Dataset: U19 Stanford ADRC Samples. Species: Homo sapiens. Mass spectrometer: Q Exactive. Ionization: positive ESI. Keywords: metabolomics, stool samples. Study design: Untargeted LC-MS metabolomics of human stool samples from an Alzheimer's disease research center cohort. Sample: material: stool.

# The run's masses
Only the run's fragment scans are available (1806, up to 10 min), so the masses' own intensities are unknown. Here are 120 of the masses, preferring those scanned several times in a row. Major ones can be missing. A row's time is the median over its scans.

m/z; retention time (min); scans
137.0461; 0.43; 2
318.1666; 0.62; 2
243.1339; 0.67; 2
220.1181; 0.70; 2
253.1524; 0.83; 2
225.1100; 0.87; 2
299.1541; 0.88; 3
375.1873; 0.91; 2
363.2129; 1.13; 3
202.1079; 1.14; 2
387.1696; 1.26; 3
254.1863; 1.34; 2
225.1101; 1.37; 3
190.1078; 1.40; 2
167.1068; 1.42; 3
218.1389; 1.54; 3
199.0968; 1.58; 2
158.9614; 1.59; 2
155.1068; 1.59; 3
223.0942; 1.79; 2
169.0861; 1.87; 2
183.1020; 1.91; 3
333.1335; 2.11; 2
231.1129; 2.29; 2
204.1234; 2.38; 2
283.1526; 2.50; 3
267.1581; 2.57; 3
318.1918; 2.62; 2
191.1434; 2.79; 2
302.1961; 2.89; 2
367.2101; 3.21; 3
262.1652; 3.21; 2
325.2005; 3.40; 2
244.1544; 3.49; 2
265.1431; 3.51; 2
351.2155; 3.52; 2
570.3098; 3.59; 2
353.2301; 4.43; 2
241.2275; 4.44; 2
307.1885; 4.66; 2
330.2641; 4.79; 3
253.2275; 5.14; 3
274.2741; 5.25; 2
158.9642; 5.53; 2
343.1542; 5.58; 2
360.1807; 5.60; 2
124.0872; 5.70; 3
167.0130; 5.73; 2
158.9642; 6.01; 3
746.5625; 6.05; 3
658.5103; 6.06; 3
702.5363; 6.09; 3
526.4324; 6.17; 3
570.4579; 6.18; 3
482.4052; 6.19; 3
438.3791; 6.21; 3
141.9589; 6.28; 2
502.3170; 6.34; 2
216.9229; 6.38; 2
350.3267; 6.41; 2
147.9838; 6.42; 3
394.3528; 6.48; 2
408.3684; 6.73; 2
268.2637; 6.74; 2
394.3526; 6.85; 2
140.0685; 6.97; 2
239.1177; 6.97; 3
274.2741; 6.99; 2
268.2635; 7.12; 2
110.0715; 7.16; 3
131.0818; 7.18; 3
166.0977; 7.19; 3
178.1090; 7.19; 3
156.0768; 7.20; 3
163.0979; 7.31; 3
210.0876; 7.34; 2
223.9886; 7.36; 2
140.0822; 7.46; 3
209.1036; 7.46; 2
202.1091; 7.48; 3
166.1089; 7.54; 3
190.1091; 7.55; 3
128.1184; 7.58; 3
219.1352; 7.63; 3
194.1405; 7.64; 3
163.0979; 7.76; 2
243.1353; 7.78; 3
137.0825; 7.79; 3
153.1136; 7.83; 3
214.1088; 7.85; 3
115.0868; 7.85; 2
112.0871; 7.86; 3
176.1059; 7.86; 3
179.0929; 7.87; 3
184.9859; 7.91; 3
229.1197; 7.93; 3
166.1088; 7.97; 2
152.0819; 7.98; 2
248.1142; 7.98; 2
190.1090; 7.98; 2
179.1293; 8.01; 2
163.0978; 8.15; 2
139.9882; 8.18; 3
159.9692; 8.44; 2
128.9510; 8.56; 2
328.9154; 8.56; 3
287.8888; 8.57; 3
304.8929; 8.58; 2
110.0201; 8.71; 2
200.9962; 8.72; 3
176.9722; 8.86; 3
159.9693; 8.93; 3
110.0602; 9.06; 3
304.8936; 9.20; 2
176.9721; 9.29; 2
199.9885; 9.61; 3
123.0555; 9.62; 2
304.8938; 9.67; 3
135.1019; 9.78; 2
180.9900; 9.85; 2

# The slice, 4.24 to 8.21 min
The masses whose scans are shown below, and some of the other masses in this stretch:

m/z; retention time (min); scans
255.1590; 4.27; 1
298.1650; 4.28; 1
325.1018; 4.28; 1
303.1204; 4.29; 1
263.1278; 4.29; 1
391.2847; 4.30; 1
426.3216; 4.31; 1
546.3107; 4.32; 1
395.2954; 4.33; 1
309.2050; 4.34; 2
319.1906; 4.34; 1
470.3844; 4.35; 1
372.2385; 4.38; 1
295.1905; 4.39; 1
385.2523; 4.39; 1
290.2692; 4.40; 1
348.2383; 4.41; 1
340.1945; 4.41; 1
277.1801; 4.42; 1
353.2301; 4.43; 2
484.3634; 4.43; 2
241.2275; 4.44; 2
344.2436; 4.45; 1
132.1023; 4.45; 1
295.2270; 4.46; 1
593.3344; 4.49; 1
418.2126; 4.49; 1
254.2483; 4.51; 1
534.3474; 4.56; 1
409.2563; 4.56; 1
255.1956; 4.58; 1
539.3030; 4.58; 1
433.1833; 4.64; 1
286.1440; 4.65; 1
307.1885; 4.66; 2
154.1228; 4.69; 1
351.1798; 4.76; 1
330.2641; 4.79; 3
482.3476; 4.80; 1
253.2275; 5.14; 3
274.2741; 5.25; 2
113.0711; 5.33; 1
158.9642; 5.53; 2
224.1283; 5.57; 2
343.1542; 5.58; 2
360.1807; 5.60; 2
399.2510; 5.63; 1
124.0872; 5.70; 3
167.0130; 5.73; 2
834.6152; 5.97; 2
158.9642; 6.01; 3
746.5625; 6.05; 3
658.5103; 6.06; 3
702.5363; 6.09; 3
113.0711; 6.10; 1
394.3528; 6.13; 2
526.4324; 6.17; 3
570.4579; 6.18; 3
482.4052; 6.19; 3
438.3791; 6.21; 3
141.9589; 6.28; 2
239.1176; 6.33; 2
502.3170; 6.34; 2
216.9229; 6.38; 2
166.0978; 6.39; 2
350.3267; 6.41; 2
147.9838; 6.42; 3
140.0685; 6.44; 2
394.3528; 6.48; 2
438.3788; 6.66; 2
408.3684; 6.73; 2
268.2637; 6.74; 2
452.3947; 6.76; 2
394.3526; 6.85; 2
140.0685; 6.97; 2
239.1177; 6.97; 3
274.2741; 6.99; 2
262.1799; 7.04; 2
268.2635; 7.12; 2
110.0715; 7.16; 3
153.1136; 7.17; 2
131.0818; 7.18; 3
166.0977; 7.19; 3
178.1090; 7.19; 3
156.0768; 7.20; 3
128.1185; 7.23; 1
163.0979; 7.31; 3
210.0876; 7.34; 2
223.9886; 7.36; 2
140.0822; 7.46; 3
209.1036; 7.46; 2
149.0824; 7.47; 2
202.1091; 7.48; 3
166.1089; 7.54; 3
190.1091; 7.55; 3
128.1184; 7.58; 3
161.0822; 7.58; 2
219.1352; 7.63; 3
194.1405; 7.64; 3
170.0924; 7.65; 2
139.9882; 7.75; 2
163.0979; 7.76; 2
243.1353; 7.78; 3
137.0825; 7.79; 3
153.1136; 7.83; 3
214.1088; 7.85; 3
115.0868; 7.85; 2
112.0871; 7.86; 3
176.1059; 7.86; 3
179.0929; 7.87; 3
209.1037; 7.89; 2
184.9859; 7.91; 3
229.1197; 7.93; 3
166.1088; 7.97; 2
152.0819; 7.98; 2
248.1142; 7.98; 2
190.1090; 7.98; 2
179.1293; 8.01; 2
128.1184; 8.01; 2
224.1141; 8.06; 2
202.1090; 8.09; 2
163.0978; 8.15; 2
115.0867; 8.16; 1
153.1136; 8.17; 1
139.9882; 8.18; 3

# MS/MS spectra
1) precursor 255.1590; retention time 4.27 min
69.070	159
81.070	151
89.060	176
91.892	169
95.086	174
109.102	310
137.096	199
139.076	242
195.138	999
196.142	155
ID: C14H23O4+; most likely C14H22O4 as [M+H]+. No structure assigned. (p = 1.00).
Chance of each structure for C14H22O4 [M+H]+: C=C1C(=O)OC(CCCCCCCC)C1C(=O)O (0.44); other (0.56)
Annotated peaks: m/z 69.070 C5H9+; m/z 81.070 C6H9+; m/z 95.086 C7H11+; m/z 109.102 C8H13+; m/z 137.096 C9H13O+; m/z 139.076 C8H11O2+; m/z 195.138 C12H19O2+ (C2H4O2 lost)

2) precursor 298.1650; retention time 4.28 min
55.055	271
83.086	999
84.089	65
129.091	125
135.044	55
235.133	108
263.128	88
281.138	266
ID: Likely 3-(4-carboxy-4-methylpentoxy)-4-methylbenzoic acid, Cc1ccc(C(=O)O)cc1OCCCC(C)(C)C(=O)O (C15H20O5, [M+NH4]+). (p = 0.72).
Chance of each structure for C15H20O5 [M+NH4]+: 3-(4-carboxy-4-methylpentoxy)-4-methylbenzoic acid, Cc1ccc(C(=O)O)cc1OCCCC(C)(C)C(=O)O (0.72); other (0.28)
Annotated peaks: m/z 55.055 C4H7+; m/z 83.086 C6H11+; m/z 129.091 C7H13O2+; m/z 135.044 C8H7O2+; m/z 235.133 C14H19O3+ (CH5NO2 lost); m/z 263.128 C15H19O4+ (H2O + NH3 lost); m/z 281.138 C15H21O5+ (NH3 lost)

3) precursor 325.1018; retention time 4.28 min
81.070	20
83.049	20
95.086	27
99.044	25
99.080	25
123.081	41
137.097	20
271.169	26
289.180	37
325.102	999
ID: Appears at about the same time as scan 2, and the two masses fit one molecule, C15H20O5, as [M+NH4]+ there and [M+2Na-H]+ here. Going by this scan only: Low-mass fragments fit 137.097 C9H13O+, 123.081 C8H11O+, 99.080 C6H11O+, 99.044 C5H7O2+, 95.086 C7H11+, 83.049 C5H7O+, 81.070 C6H9+.

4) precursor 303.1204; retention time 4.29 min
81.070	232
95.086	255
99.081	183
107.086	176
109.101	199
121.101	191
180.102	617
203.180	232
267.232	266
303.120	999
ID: Elutes with scan 2, and the two masses fit one molecule, C15H20O5, as [M+NH4]+ there and [M+Na]+ here. So this ion is probably C15H20NaO5+.
Annotated peaks: m/z 81.070 C6H9+; m/z 95.086 C7H11+; m/z 99.081 C6H11O+; m/z 107.086 C8H11+; m/z 109.101 C8H13+; m/z 121.101 C9H13+; m/z 303.120 C15H20NaO5+ (precursor)

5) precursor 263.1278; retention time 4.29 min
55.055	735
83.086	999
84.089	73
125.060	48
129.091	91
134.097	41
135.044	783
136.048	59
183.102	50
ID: Comes out with scan 2, and together they fit one molecule, C15H20O5, as [M+NH4]+ there and [M+H-H2O]+ here. So this ion is probably C15H19O4+.
Annotated peaks: m/z 55.055 C4H7+; m/z 83.086 C6H11+; m/z 125.060 C7H9O2+; m/z 129.091 C7H13O2+; m/z 135.044 C8H7O2+; m/z 183.102 C10H15O3+ (C5H4O lost)

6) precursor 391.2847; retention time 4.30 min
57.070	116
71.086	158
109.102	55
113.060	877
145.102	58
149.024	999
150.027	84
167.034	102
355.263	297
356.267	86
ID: The ion is C24H39O4+. (p = 1.00).
Annotated peaks: m/z 57.070 C4H9+; m/z 71.086 C5H11+; m/z 109.102 C8H13+; m/z 113.060 C6H9O2+; m/z 145.102 C11H13+; m/z 149.024 C8H5O3+; m/z 167.034 C8H7O4+; m/z 355.263 C24H35O2+ (2 H2O lost)

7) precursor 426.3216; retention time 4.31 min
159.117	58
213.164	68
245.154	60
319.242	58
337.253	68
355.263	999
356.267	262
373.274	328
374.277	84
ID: Level 2: cholic acid | C24H40O5 | [M+NH4]+ | CC(CCC(=O)O)C1CCC2C3C(O)CC4CC(O)CCC4(C)C3CC(O)C12C. Compound class: Lipids and lipid-like molecules > Steroids and steroid derivatives.
Annotated peaks: m/z 159.117 C12H15+; m/z 213.164 C16H21+; m/z 337.253 C24H33O+; m/z 355.263 C24H35O2+; m/z 373.274 C24H37O3+ (2 H2O + NH3 lost)

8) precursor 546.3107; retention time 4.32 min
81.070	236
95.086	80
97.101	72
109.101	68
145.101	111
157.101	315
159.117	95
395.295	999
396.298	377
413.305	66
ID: C27H48NO8S+; most likely C27H44O8S as [M+NH4]+. No structure assigned.

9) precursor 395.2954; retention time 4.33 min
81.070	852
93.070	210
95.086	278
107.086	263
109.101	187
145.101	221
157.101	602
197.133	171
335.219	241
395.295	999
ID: The ion is C27H39O2+. (p = 1.00). Likely class: Steroids and steroid derivatives.
Annotated peaks: m/z 81.070 C6H9+; m/z 93.070 C7H9+; m/z 95.086 C7H11+; m/z 107.086 C8H11+; m/z 109.101 C8H13+; m/z 145.101 C11H13+; m/z 157.101 C12H13+; m/z 197.133 C15H17+; m/z 395.295 C27H39O2+ (precursor)

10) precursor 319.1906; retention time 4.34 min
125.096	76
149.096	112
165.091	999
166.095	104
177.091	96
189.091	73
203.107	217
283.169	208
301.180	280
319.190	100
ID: The ion is C19H27O4+. (p = 1.00).
Annotated peaks: m/z 125.096 C8H13O+; m/z 149.096 C10H13O+; m/z 165.091 C10H13O2+; m/z 177.091 C11H13O2+; m/z 189.091 C12H13O2+; m/z 203.107 C13H15O2+; m/z 283.169 C19H23O2+ (2 H2O lost); m/z 301.180 C19H25O3+ (H2O lost); m/z 319.190 C19H27O4+ (precursor)

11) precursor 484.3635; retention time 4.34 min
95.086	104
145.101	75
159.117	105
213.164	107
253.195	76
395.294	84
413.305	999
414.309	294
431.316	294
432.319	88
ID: C27H50NO6+; most likely C27H46O6 as [M+NH4]+. No structure assigned. (p = 0.97). Likely class: Steroids and steroid derivatives.
Chance of each structure for C27H46O6 [M+NH4]+: CC(CCC(O)C(C)C(=O)O)C1CCC2C3C(O)CC4CC(O)CCC4(C)C3CC(O)C12C (0.13); CC(CCCC(C)(O)C(=O)O)C1CCC2C3C(O)CC4CC(O)CCC4(C)C3CC(O)C12C (0.11); CC(CCC(O)C(C)C(=O)O)C1C(O)CC2C3C(O)CC4CC(O)CCC4(C)C3CCC21C (0.03); other (0.73)
Annotated peaks: m/z 95.086 C7H11+; m/z 145.101 C11H13+; m/z 159.117 C12H15+; m/z 213.164 C16H21+; m/z 253.195 C19H25+; m/z 395.294 C27H39O2+; m/z 413.305 C27H41O3+; m/z 431.316 C27H43O4+ (2 H2O + NH3 lost)

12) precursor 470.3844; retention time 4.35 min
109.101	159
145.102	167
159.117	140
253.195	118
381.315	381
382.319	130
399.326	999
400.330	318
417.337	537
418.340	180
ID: C27H52NO5+; most likely C27H48O5 as [M+NH4]+. No structure assigned. (p = 0.99). Likely class: Steroids and steroid derivatives.
Chance of each structure for C27H48O5 [M+NH4]+: 5beta-Bufol, CC(CCCC(C)(O)CO)C1CCC2C3C(O)CC4CC(O)CCC4(C)C3CC(O)C12C (0.14); 5b-Cholestane-3a,7a,12a,24,25-pentol, CC(CCC(O)C(C)(C)O)C1CCC2C3C(O)CC4CC(O)CCC4(C)C3CC(O)C12C (0.08); 5b-Cholestane-3a,7a,12a,23R,25-pentol, CC(CC(O)CC(C)(C)O)C1CCC2C3C(O)CC4CC(O)CCC4(C)C3CC(O)C12C (0.05); 5beta-cholestane-3alpha,7alpha,12alpha,24,26-pentol, CC(CO)C(O)CCC(C)C1CCC2C3C(O)CC4CC(O)CCC4(C)C3CC(O)C12C (0.04); other (0.69)
Annotated peaks: m/z 109.101 C8H13+; m/z 145.102 C11H13+; m/z 159.117 C12H15+; m/z 253.195 C19H25+; m/z 381.315 C27H41O+; m/z 399.326 C27H43O2+; m/z 417.337 C27H45O3+ (2 H2O + NH3 lost)

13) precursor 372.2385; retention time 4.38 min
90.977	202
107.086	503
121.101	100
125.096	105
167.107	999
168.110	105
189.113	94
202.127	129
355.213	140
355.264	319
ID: C19H34NO6+; most likely C19H30O6 as [M+NH4]+. No structure assigned. (p = 0.88).
Annotated peaks: m/z 107.086 C8H11+; m/z 121.101 C9H13+; m/z 125.096 C8H13O+; m/z 167.107 C10H15O2+; m/z 189.113 C9H17O4+; m/z 355.213 C19H31O6+ (NH3 lost)

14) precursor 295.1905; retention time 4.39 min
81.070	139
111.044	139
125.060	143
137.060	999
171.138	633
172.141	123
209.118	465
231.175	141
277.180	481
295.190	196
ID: The ion is C17H27O4+. (p = 0.99).
Annotated peaks: m/z 81.070 C6H9+; m/z 111.044 C6H7O2+; m/z 125.060 C7H9O2+; m/z 137.060 C8H9O2+; m/z 171.138 C10H19O2+; m/z 209.118 C12H17O3+ (C5H10O lost); m/z 231.175 C16H23O+ (CH2O2 + H2O lost); m/z 277.180 C17H25O3+ (H2O lost); m/z 295.190 C17H27O4+ (precursor)

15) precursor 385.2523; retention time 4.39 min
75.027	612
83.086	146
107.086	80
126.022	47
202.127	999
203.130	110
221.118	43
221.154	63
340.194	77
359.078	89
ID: Formula candidates: C20H37N2O3S+, score 0.59. The first would be C20H36N2O3S as [M+H]+. Under C20H37N2O3S+: fragment formulas: 340.194 C18H30NO3S+, 221.154 C14H21O2+, 221.118 C13H17O3+, 202.127 C10H20NOS+, 126.022 C2H8NO3S+, 107.086 C8H11+, 83.086 C6H11+, 75.027 C3H7S+.

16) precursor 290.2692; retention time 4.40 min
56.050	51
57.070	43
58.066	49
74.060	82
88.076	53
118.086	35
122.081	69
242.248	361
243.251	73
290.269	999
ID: The ion is C16H36NO3+. (p = 0.99). Likely class: Organonitrogen compounds.
Annotated peaks: m/z 56.050 C3H6N+; m/z 57.070 C4H9+; m/z 58.066 C3H8N+; m/z 74.060 C3H8NO+; m/z 88.076 C4H10NO+; m/z 118.086 C5H12NO2+; m/z 122.081 C4H12NO3+; m/z 242.248 C15H32NO+ (CH4O2 lost); m/z 290.269 C16H36NO3+ (precursor)

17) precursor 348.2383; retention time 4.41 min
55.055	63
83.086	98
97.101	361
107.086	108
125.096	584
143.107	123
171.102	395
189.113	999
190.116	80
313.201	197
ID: C17H34NO6+; most likely C17H30O6 as [M+NH4]+. No structure assigned. (p = 0.96). Likely class: Fatty Acyls.
Annotated peaks: m/z 55.055 C4H7+; m/z 83.086 C6H11+; m/z 97.101 C7H13+; m/z 107.086 C8H11+; m/z 125.096 C8H13O+; m/z 143.107 C8H15O2+; m/z 171.102 C9H15O3+; m/z 189.113 C9H17O4+; m/z 313.201 C17H29O5+ (H2O + NH3 lost)

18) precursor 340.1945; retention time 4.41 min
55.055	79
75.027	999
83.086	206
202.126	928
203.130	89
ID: C18H30NO3S+; most likely C18H29NO3S as [M+H]+. No structure assigned. (p = 0.98). Likely class: Phenol ethers.
Annotated peaks: m/z 55.055 C4H7+; m/z 75.027 C3H7S+; m/z 83.086 C6H11+; m/z 202.126 C10H20NOS+

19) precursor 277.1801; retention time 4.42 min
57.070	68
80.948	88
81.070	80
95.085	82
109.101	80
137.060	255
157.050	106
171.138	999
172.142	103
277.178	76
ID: The ion is C17H25O3+. (p = 1.00).
Chance of each structure for C17H24O3 [M+H]+: shogaol, CCCCCC=CC(=O)CCc1ccc(O)c(OC)c1 (0.17); other (0.83)
Annotated peaks: m/z 57.070 C4H9+; m/z 81.070 C6H9+; m/z 95.085 C7H11+; m/z 109.101 C8H13+; m/z 137.060 C8H9O2+; m/z 171.138 C10H19O2+; m/z 277.178 C17H25O3+ (precursor)

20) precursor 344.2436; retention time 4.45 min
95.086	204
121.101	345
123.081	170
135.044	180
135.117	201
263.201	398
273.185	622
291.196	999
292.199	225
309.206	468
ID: C18H34NO5+; most likely C18H30O5 as [M+NH4]+. No structure assigned. (p = 0.96).
Annotated peaks: m/z 95.086 C7H11+; m/z 121.101 C9H13+; m/z 123.081 C8H11O+; m/z 135.044 C8H7O2+; m/z 135.117 C10H15+; m/z 263.201 C17H27O2+; m/z 273.185 C18H25O2+; m/z 291.196 C18H27O3+ (2 H2O + NH3 lost); m/z 309.206 C18H29O4+ (H2O + NH3 lost)

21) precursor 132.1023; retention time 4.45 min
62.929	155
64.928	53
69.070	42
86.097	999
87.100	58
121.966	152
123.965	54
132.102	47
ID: C6H14NO2+; most likely C6H13NO2 as [M+H]+. No structure assigned. (p = 1.00). Likely class: Carboxylic acids and derivatives.
Chance of each structure for C6H13NO2 [M+H]+: Leucine, CC(C)CC(N)C(=O)O (0.34); Isoleucine, CCC(C)C(N)C(=O)O (0.13); other (0.53)
Annotated peaks: m/z 69.070 C5H9+ (CH5NO2 lost); m/z 86.097 C5H12N+ (CH2O2 lost); m/z 132.102 C6H14NO2+ (precursor)

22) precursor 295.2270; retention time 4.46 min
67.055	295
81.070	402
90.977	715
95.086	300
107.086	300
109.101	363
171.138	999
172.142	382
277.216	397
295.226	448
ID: The ion is C18H31O3+. (p = 1.00).
Annotated peaks: m/z 67.055 C5H7+; m/z 81.070 C6H9+; m/z 95.086 C7H11+; m/z 107.086 C8H11+; m/z 109.101 C8H13+; m/z 171.138 C10H19O2+; m/z 277.216 C18H29O2+ (H2O lost); m/z 295.226 C18H31O3+ (precursor)

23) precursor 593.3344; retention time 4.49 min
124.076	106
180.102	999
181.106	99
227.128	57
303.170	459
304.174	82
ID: The ion is C33H45N4O6+. (p = 0.99). Likely class: Tetrapyrroles and derivatives.
Annotated peaks: m/z 124.076 C7H10NO+; m/z 180.102 C10H14NO2+; m/z 227.128 C12H19O4+; m/z 303.170 C17H23N2O3+

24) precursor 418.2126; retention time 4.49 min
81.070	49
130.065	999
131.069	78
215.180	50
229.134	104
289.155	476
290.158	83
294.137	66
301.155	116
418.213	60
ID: C25H28N3O3+; most likely C25H27N3O3 as [M+H]+. No structure assigned. (p = 0.82).
Annotated peaks: m/z 81.070 C6H9+; m/z 130.065 C9H8N+; m/z 215.180 C16H23+; m/z 229.134 C14H17N2O+; m/z 289.155 C16H21N2O3+; m/z 301.155 C17H21N2O3+; m/z 418.213 C25H28N3O3+ (precursor)

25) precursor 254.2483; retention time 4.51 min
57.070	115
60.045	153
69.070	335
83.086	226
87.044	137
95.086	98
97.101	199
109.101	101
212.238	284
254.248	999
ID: C16H32NO+; most likely C16H31NO as [M+H]+. No structure assigned. (p = 0.86).
Chance of each structure for C16H31NO [M+H]+: N-[(E)-tetradec-2-enyl]acetamide, CCCCCCCCCCCC=CCNC(C)=O (0.22); other (0.78)
Annotated peaks: m/z 57.070 C4H9+; m/z 60.045 C2H6NO+; m/z 69.070 C5H9+; m/z 83.086 C6H11+; m/z 95.086 C7H11+; m/z 97.101 C7H13+; m/z 109.101 C8H13+; m/z 212.238 C14H30N+ (C2H2O lost); m/z 254.248 C16H32NO+ (precursor)

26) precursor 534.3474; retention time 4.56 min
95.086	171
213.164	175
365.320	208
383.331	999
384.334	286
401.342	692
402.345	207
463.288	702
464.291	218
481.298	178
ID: C27H52NO7S+; most likely C27H48O7S as [M+NH4]+. No structure assigned.

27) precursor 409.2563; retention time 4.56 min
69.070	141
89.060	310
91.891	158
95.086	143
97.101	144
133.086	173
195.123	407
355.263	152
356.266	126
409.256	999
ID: Best ion formula, uncertain: C21H38NaO6+. This ion alone may not settle the call. (p = 0.73).
Annotated peaks: m/z 69.070 C5H9+; m/z 95.086 C7H11+; m/z 97.101 C7H13+; m/z 195.123 C8H19O5+; m/z 409.256 C21H38NaO6+ (precursor)

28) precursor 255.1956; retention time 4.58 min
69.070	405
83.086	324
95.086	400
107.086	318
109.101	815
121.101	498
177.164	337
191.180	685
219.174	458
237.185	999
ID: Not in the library, but it fragments like 1-methyl-4-(6-methylhept-5-en-2-yl)-2,3-dioxabicyclo[2.2.2]oct-5-ene (CC(C)=CCCC(C)C12C=CC(C)(CC1)OO2) offset by +18.0106 = +H2O. (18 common, 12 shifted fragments) That gives C15H27O3+. Treat the relationship as a lead only.
Annotated peaks: m/z 69.070 C5H9+; m/z 83.086 C6H11+; m/z 95.086 C7H11+; m/z 107.086 C8H11+; m/z 109.101 C8H13+; m/z 121.101 C9H13+; m/z 177.164 C13H21+ (C2H6O3 lost); m/z 191.180 C14H23+ (CH2O2 + H2O lost); m/z 219.174 C15H23O+ (2 H2O lost); m/z 237.185 C15H25O2+ (H2O lost)

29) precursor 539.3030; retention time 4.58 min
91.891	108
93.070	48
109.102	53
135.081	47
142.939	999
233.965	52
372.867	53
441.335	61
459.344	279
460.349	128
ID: Comes out with scan 26, and together they fit one molecule, C27H48O7S, as [M+NH4]+ there and [M+Na]+ here. So this ion is probably C27H48NaO7S+.

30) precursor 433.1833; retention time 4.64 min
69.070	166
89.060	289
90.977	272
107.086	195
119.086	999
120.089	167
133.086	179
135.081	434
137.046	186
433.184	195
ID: Best ion formula, uncertain: C21H30NaO8+. (p = 0.67).
Annotated peaks: m/z 69.070 C5H9+; m/z 89.060 C4H9O2+; m/z 107.086 C8H11+; m/z 119.086 C9H11+; m/z 133.086 C6H13O3+; m/z 135.081 C9H11O+; m/z 433.184 C21H30NaO8+ (precursor)

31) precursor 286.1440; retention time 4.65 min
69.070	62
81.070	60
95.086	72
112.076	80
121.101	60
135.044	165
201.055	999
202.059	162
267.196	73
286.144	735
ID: Formula C17H19NO3, ion [M+H]+. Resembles Piperine (O=C(C=CC=Cc1ccc2c(c1)OCO2)N1CCCCC1) but not peak for peak; possibly an isomer. Class: Alkaloids and derivatives.
Annotated peaks: m/z 69.070 C5H9+; m/z 112.076 C6H10NO+; m/z 135.044 C8H7O2+; m/z 201.055 C12H9O3+ (C5H11N lost); m/z 286.144 C17H20NO3+ (precursor)

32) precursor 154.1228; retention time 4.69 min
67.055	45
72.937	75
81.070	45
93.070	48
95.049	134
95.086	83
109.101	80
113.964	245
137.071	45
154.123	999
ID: Best ion formula, uncertain: C9H16NO+.

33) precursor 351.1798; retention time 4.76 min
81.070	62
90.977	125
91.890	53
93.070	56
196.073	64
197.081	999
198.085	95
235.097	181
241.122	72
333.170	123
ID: C19H27O6+; most likely C19H26O6 as [M+H]+. No structure assigned. (p = 0.78).
Annotated peaks: m/z 81.070 C6H9+; m/z 93.070 C7H9+; m/z 197.081 C10H13O4+; m/z 235.097 C13H15O4+; m/z 241.122 C16H17O2+; m/z 333.170 C19H25O5+ (H2O lost)

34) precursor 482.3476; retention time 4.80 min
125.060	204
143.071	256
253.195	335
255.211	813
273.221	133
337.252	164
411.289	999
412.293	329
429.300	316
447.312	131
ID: Best ion formula, uncertain: C27H48NO6+. This ion alone may not settle the call. (p = 0.57).
Annotated peaks: m/z 125.060 C7H9O2+; m/z 143.071 C7H11O3+; m/z 253.195 C19H25+; m/z 255.211 C19H27+; m/z 273.221 C19H29O+; m/z 337.252 C24H33O+; m/z 411.289 C27H39O3+; m/z 429.300 C27H41O4+ (2 H2O + NH3 lost); m/z 447.312 C27H43O5+ (H2O + NH3 lost)

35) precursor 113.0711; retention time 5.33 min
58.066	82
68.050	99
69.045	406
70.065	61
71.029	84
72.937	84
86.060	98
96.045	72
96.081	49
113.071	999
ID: C5H9N2O+; most likely C5H8N2O as [M+H]+. No structure assigned. (p = 0.92).
Chance of each structure for C5H8N2O [M+H]+: morpholine-4-carbonitrile, N#CN1CCOCC1 (0.46); OCCn1ccnc1 (0.08); 2,3,7,7a-tetrahydroimidazo[5,1-b][1,3]oxazole, C1=NCC2OCCN12 (0.03); other (0.43)
Annotated peaks: m/z 58.066 C3H8N+ (C2HNO lost); m/z 68.050 C4H6N+ (CH3NO lost); m/z 69.045 C3H5N2+ (C2H4O lost); m/z 70.065 C4H8N+ (HNCO lost); m/z 86.060 C4H8NO+ (HCN lost); m/z 96.045 C5H6NO+ (NH3 lost); m/z 113.071 C5H9N2O+ (precursor)

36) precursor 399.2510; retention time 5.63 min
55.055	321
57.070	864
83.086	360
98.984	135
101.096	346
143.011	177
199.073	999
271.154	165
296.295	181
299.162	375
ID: Tri(butoxyethyl)phosphate, CCCCOCCOP(=O)(OCCOCCCC)OCCOCCCC; C18H39O7P, [M+H]+. No standard was run. (p = 0.93). Likely class: Organic phosphoric acids and derivatives.
Chance of each structure for C18H39O7P [M+H]+: Tri(butoxyethyl)phosphate, CCCCOCCOP(=O)(OCCOCCCC)OCCOCCCC (0.93); other (0.07)
Annotated peaks: m/z 55.055 C4H7+; m/z 57.070 C4H9+; m/z 83.086 C6H11+; m/z 98.984 H4O4P+; m/z 101.096 C6H13O+; m/z 143.011 C2H8O5P+; m/z 199.073 C6H16O5P+; m/z 299.162 C12H28O6P+

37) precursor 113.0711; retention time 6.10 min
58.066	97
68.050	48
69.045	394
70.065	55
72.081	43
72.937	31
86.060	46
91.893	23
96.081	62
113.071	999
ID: C5H9N2O+; most likely C5H8N2O as [M+H]+. No structure assigned. (p = 0.94).
Chance of each structure for C5H8N2O [M+H]+: morpholine-4-carbonitrile, N#CN1CCOCC1 (0.46); OCCn1ccnc1 (0.08); 2,3,7,7a-tetrahydroimidazo[5,1-b][1,3]oxazole, C1=NCC2OCCN12 (0.03); other (0.43)
Annotated peaks: m/z 58.066 C3H8N+ (C2HNO lost); m/z 68.050 C4H6N+ (CH3NO lost); m/z 69.045 C3H5N2+ (C2H4O lost); m/z 70.065 C4H8N+ (HNCO lost); m/z 86.060 C4H8NO+ (HCN lost); m/z 113.071 C5H9N2O+ (precursor)

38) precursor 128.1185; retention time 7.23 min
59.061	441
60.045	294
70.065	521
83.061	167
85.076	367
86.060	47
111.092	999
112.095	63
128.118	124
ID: The ion is C6H14N3+. (p = 1.00).
Chance of each structure for C6H13N3 [M+H]+: 2-(2-methyl-4,5-dihydroimidazol-1-yl)ethanamine, CC1=NCCN1CCN (0.10); other (0.90)
Annotated peaks: m/z 59.061 C2H7N2+ (C4H7N lost); m/z 70.065 C4H8N+ (C2H6N2 lost); m/z 83.061 C4H7N2+ (C2H7N lost); m/z 85.076 C4H9N2+ (C2H5N lost); m/z 111.092 C6H11N2+ (NH3 lost); m/z 128.118 C6H14N3+ (precursor)

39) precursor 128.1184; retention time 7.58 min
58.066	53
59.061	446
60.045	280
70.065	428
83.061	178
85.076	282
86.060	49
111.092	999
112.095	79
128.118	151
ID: The ion is C6H14N3+. (p = 1.00).
Chance of each structure for C6H13N3 [M+H]+: 2-(2-methyl-4,5-dihydroimidazol-1-yl)ethanamine, CC1=NCCN1CCN (0.10); other (0.90)
Annotated peaks: m/z 58.066 C3H8N+ (C3H6N2 lost); m/z 59.061 C2H7N2+ (C4H7N lost); m/z 70.065 C4H8N+ (C2H6N2 lost); m/z 83.061 C4H7N2+ (C2H7N lost); m/z 85.076 C4H9N2+ (C2H5N lost); m/z 111.092 C6H11N2+ (NH3 lost); m/z 128.118 C6H14N3+ (precursor)

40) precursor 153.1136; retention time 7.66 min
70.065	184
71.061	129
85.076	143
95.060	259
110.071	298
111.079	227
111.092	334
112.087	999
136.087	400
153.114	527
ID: The ion is C7H13N4+. (p = 1.00).
Annotated peaks: m/z 70.065 C4H8N+ (C3H5N3 lost); m/z 71.061 C3H7N2+ (C4H6N2 lost); m/z 85.076 C4H9N2+ (C3H4N2 lost); m/z 95.060 C5H7N2+ (C2H6N2 lost); m/z 110.071 C5H8N3+ (C2H5N lost); m/z 111.092 C6H11N2+ (CH2N2 lost); m/z 112.087 C5H10N3+ (C2H3N lost); m/z 136.087 C7H10N3+ (NH3 lost); m/z 153.114 C7H13N4+ (precursor)

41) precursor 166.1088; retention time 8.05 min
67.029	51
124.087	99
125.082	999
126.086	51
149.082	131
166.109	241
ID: The ion is C7H12N5+. (p = 1.00).
Annotated peaks: m/z 67.029 C3H3N2+ (C4H9N3 lost); m/z 124.087 C6H10N3+ (CH2N2 lost); m/z 125.082 C5H9N4+ (C2H3N lost); m/z 149.082 C7H9N4+ (NH3 lost); m/z 166.109 C7H12N5+ (precursor)

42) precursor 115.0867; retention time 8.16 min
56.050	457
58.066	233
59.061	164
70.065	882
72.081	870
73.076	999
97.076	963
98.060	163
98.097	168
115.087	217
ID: C5H11N2O+; most likely C5H10N2O as [M+H]+. No structure assigned. (p = 0.90).
Annotated peaks: m/z 56.050 C3H6N+ (C2H5NO lost); m/z 58.066 C3H8N+ (C2H3NO lost); m/z 59.061 C2H7N2+ (C3H4O lost); m/z 70.065 C4H8N+ (CH3NO lost); m/z 72.081 C4H10N+ (HNCO lost); m/z 73.076 C3H9N2+ (C2H2O lost); m/z 97.076 C5H9N2+ (H2O lost); m/z 98.060 C5H8NO+ (NH3 lost); m/z 115.087 C5H11N2O+ (precursor)

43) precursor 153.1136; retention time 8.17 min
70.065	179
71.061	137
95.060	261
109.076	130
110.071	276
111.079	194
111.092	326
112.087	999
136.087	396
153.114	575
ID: The ion is C7H13N4+. (p = 1.00).
Annotated peaks: m/z 70.065 C4H8N+ (C3H5N3 lost); m/z 71.061 C3H7N2+ (C4H6N2 lost); m/z 95.060 C5H7N2+ (C2H6N2 lost); m/z 109.076 C6H9N2+ (CH4N2 lost); m/z 110.071 C5H8N3+ (C2H5N lost); m/z 111.092 C6H11N2+ (CH2N2 lost); m/z 112.087 C5H10N3+ (C2H3N lost); m/z 136.087 C7H10N3+ (NH3 lost); m/z 153.114 C7H13N4+ (precursor)

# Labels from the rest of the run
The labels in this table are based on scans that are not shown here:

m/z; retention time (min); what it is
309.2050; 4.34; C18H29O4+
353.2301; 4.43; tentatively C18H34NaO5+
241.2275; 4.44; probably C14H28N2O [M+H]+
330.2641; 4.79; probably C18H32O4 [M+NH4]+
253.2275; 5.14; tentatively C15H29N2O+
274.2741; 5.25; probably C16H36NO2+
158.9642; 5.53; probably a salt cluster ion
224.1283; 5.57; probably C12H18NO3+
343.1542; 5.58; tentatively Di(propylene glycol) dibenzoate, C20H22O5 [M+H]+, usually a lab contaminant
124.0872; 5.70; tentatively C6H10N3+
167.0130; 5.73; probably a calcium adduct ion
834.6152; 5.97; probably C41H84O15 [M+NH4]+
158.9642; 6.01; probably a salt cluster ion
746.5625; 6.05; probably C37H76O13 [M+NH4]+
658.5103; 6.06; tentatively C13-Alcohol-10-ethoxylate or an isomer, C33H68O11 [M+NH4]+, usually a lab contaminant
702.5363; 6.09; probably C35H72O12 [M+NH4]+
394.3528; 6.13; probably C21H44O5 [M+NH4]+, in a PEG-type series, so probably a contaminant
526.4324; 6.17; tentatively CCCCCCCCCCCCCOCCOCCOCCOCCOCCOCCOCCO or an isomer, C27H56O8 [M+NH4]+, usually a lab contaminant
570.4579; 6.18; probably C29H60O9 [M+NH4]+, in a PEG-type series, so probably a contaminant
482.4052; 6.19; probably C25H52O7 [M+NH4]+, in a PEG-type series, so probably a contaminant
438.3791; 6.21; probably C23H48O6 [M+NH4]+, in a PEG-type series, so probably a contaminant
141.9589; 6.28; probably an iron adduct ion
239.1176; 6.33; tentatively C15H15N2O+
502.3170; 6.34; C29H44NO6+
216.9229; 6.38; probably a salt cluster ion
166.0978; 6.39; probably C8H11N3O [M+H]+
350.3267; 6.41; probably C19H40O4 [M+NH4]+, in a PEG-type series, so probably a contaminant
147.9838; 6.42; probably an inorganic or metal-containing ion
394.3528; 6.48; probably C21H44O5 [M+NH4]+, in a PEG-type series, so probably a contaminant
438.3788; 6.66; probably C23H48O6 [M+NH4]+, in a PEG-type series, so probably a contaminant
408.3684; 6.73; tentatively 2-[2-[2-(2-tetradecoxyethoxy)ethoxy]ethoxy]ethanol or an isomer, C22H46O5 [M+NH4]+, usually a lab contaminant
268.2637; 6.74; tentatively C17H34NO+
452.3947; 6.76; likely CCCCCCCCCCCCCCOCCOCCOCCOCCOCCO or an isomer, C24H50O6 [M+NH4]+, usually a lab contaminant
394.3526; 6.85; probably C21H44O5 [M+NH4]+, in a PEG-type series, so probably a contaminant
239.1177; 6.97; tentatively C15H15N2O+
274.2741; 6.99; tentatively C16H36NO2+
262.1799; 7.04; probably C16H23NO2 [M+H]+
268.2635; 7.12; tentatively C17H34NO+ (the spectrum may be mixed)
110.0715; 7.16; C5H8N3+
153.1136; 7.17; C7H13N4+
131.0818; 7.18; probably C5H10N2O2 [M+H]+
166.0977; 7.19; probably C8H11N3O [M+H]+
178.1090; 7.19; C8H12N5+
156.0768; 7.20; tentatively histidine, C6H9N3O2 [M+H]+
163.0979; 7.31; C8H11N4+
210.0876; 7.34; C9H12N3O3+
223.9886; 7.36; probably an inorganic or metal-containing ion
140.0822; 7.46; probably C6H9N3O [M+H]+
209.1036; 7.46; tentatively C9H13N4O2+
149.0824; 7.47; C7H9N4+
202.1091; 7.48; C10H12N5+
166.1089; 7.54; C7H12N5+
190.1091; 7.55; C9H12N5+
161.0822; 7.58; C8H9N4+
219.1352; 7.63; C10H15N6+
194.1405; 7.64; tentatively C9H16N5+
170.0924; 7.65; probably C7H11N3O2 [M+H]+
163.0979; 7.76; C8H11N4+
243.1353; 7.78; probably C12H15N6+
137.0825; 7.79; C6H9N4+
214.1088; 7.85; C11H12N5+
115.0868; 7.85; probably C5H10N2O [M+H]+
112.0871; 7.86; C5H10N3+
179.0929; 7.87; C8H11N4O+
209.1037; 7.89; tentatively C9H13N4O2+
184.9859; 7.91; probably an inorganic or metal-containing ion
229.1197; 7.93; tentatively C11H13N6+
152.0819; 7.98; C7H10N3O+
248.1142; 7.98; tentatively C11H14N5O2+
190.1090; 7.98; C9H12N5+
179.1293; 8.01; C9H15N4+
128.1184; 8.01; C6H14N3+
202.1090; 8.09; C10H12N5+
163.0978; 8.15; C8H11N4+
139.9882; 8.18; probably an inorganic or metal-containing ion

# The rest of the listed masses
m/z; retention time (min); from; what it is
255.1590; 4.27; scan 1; probably C14H22O4 [M+H]+
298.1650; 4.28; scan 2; likely 3-(4-carboxy-4-methylpentoxy)-4-methylbenzoic acid, C15H20O5 [M+NH4]+
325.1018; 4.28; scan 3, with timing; probably [M+2Na-H]+ of the molecule that gives 298.1650 (C15H20O5)
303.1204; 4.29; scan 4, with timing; probably [M+Na]+ of the molecule that gives 298.1650 (C15H20O5)
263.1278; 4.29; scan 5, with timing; probably [M+H-H2O]+ of the molecule that gives 298.1650 (C15H20O5)
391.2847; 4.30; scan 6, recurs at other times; C24H39O4+ (perhaps background, or a peak's tail)
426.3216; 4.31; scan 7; putatively cholic acid, C24H40O5 [M+NH4]+
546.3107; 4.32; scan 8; probably C27H44O8S [M+NH4]+
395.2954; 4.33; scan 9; C27H39O2+
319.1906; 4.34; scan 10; C19H27O4+
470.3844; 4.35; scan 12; probably C27H48O5 [M+NH4]+
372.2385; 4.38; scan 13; probably C19H30O6 [M+NH4]+
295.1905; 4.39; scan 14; C17H27O4+
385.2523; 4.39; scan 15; unassigned
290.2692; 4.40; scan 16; C16H36NO3+
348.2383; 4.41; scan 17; probably C17H30O6 [M+NH4]+
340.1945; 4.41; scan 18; probably C18H29NO3S [M+H]+
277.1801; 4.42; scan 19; C17H25O3+
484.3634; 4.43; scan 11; probably C27H46O6 [M+NH4]+
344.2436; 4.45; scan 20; probably C18H30O5 [M+NH4]+
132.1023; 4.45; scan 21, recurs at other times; probably C6H13NO2 [M+H]+ (perhaps background, or a peak's tail)
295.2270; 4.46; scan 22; C18H31O3+
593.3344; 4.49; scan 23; C33H45N4O6+
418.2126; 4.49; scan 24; probably C25H27N3O3 [M+H]+
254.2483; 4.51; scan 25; probably C16H31NO [M+H]+
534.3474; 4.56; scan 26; probably C27H48O7S [M+NH4]+
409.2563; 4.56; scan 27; tentatively C21H38NaO6+
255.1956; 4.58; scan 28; C15H27O3+
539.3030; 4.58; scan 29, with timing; probably [M+Na]+ of the molecule that gives 534.3474 (C27H48O7S)
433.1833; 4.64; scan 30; tentatively C21H30NaO8+
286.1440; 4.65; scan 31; tentatively Piperine or an isomer, C17H19NO3 [M+H]+
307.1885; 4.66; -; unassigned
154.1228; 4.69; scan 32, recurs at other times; tentatively C9H16NO+ (perhaps background, or a peak's tail)
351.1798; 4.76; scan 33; probably C19H26O6 [M+H]+
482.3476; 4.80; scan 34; tentatively C27H48NO6+
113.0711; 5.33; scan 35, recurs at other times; probably C5H8N2O [M+H]+ (perhaps background, or a peak's tail)
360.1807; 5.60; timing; probably [M+NH4]+ of the molecule that gives 343.1542 (tentatively Di(propylene glycol) dibenzoate), usually a lab contaminant
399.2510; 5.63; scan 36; Tri(butoxyethyl)phosphate, C18H39O7P [M+H]+, usually a lab contaminant
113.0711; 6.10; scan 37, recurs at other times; probably C5H8N2O [M+H]+ (perhaps background, or a peak's tail)
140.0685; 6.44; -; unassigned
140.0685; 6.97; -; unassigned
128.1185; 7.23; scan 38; C6H14N3+
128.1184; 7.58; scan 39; C6H14N3+
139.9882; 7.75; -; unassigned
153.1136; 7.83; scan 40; C7H13N4+
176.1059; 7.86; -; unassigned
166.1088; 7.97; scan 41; C7H12N5+
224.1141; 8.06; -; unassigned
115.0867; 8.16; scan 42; probably C5H10N2O [M+H]+
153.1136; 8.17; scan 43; C7H13N4+

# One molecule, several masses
- At 4.28 min, 4 masses probably come from one molecule, likely 3-(4-carboxy-4-methylpentoxy)-4-methylbenzoic acid (C15H20O5): 298.1650 [M+NH4]+, 303.1204 [M+Na]+, 263.1278 [M+H-H2O]+ and 325.1018 [M+2Na-H]+.
- At 4.56 min, 2 masses probably come from one molecule, C27H48O7S: 534.3474 [M+NH4]+ and 539.3030 [M+Na]+.
- At 5.58 min, 2 masses probably come from one molecule, tentatively Di(propylene glycol) dibenzoate (C20H22O5), usually a lab contaminant: 343.1542 [M+H]+ and 360.1807 [M+NH4]+.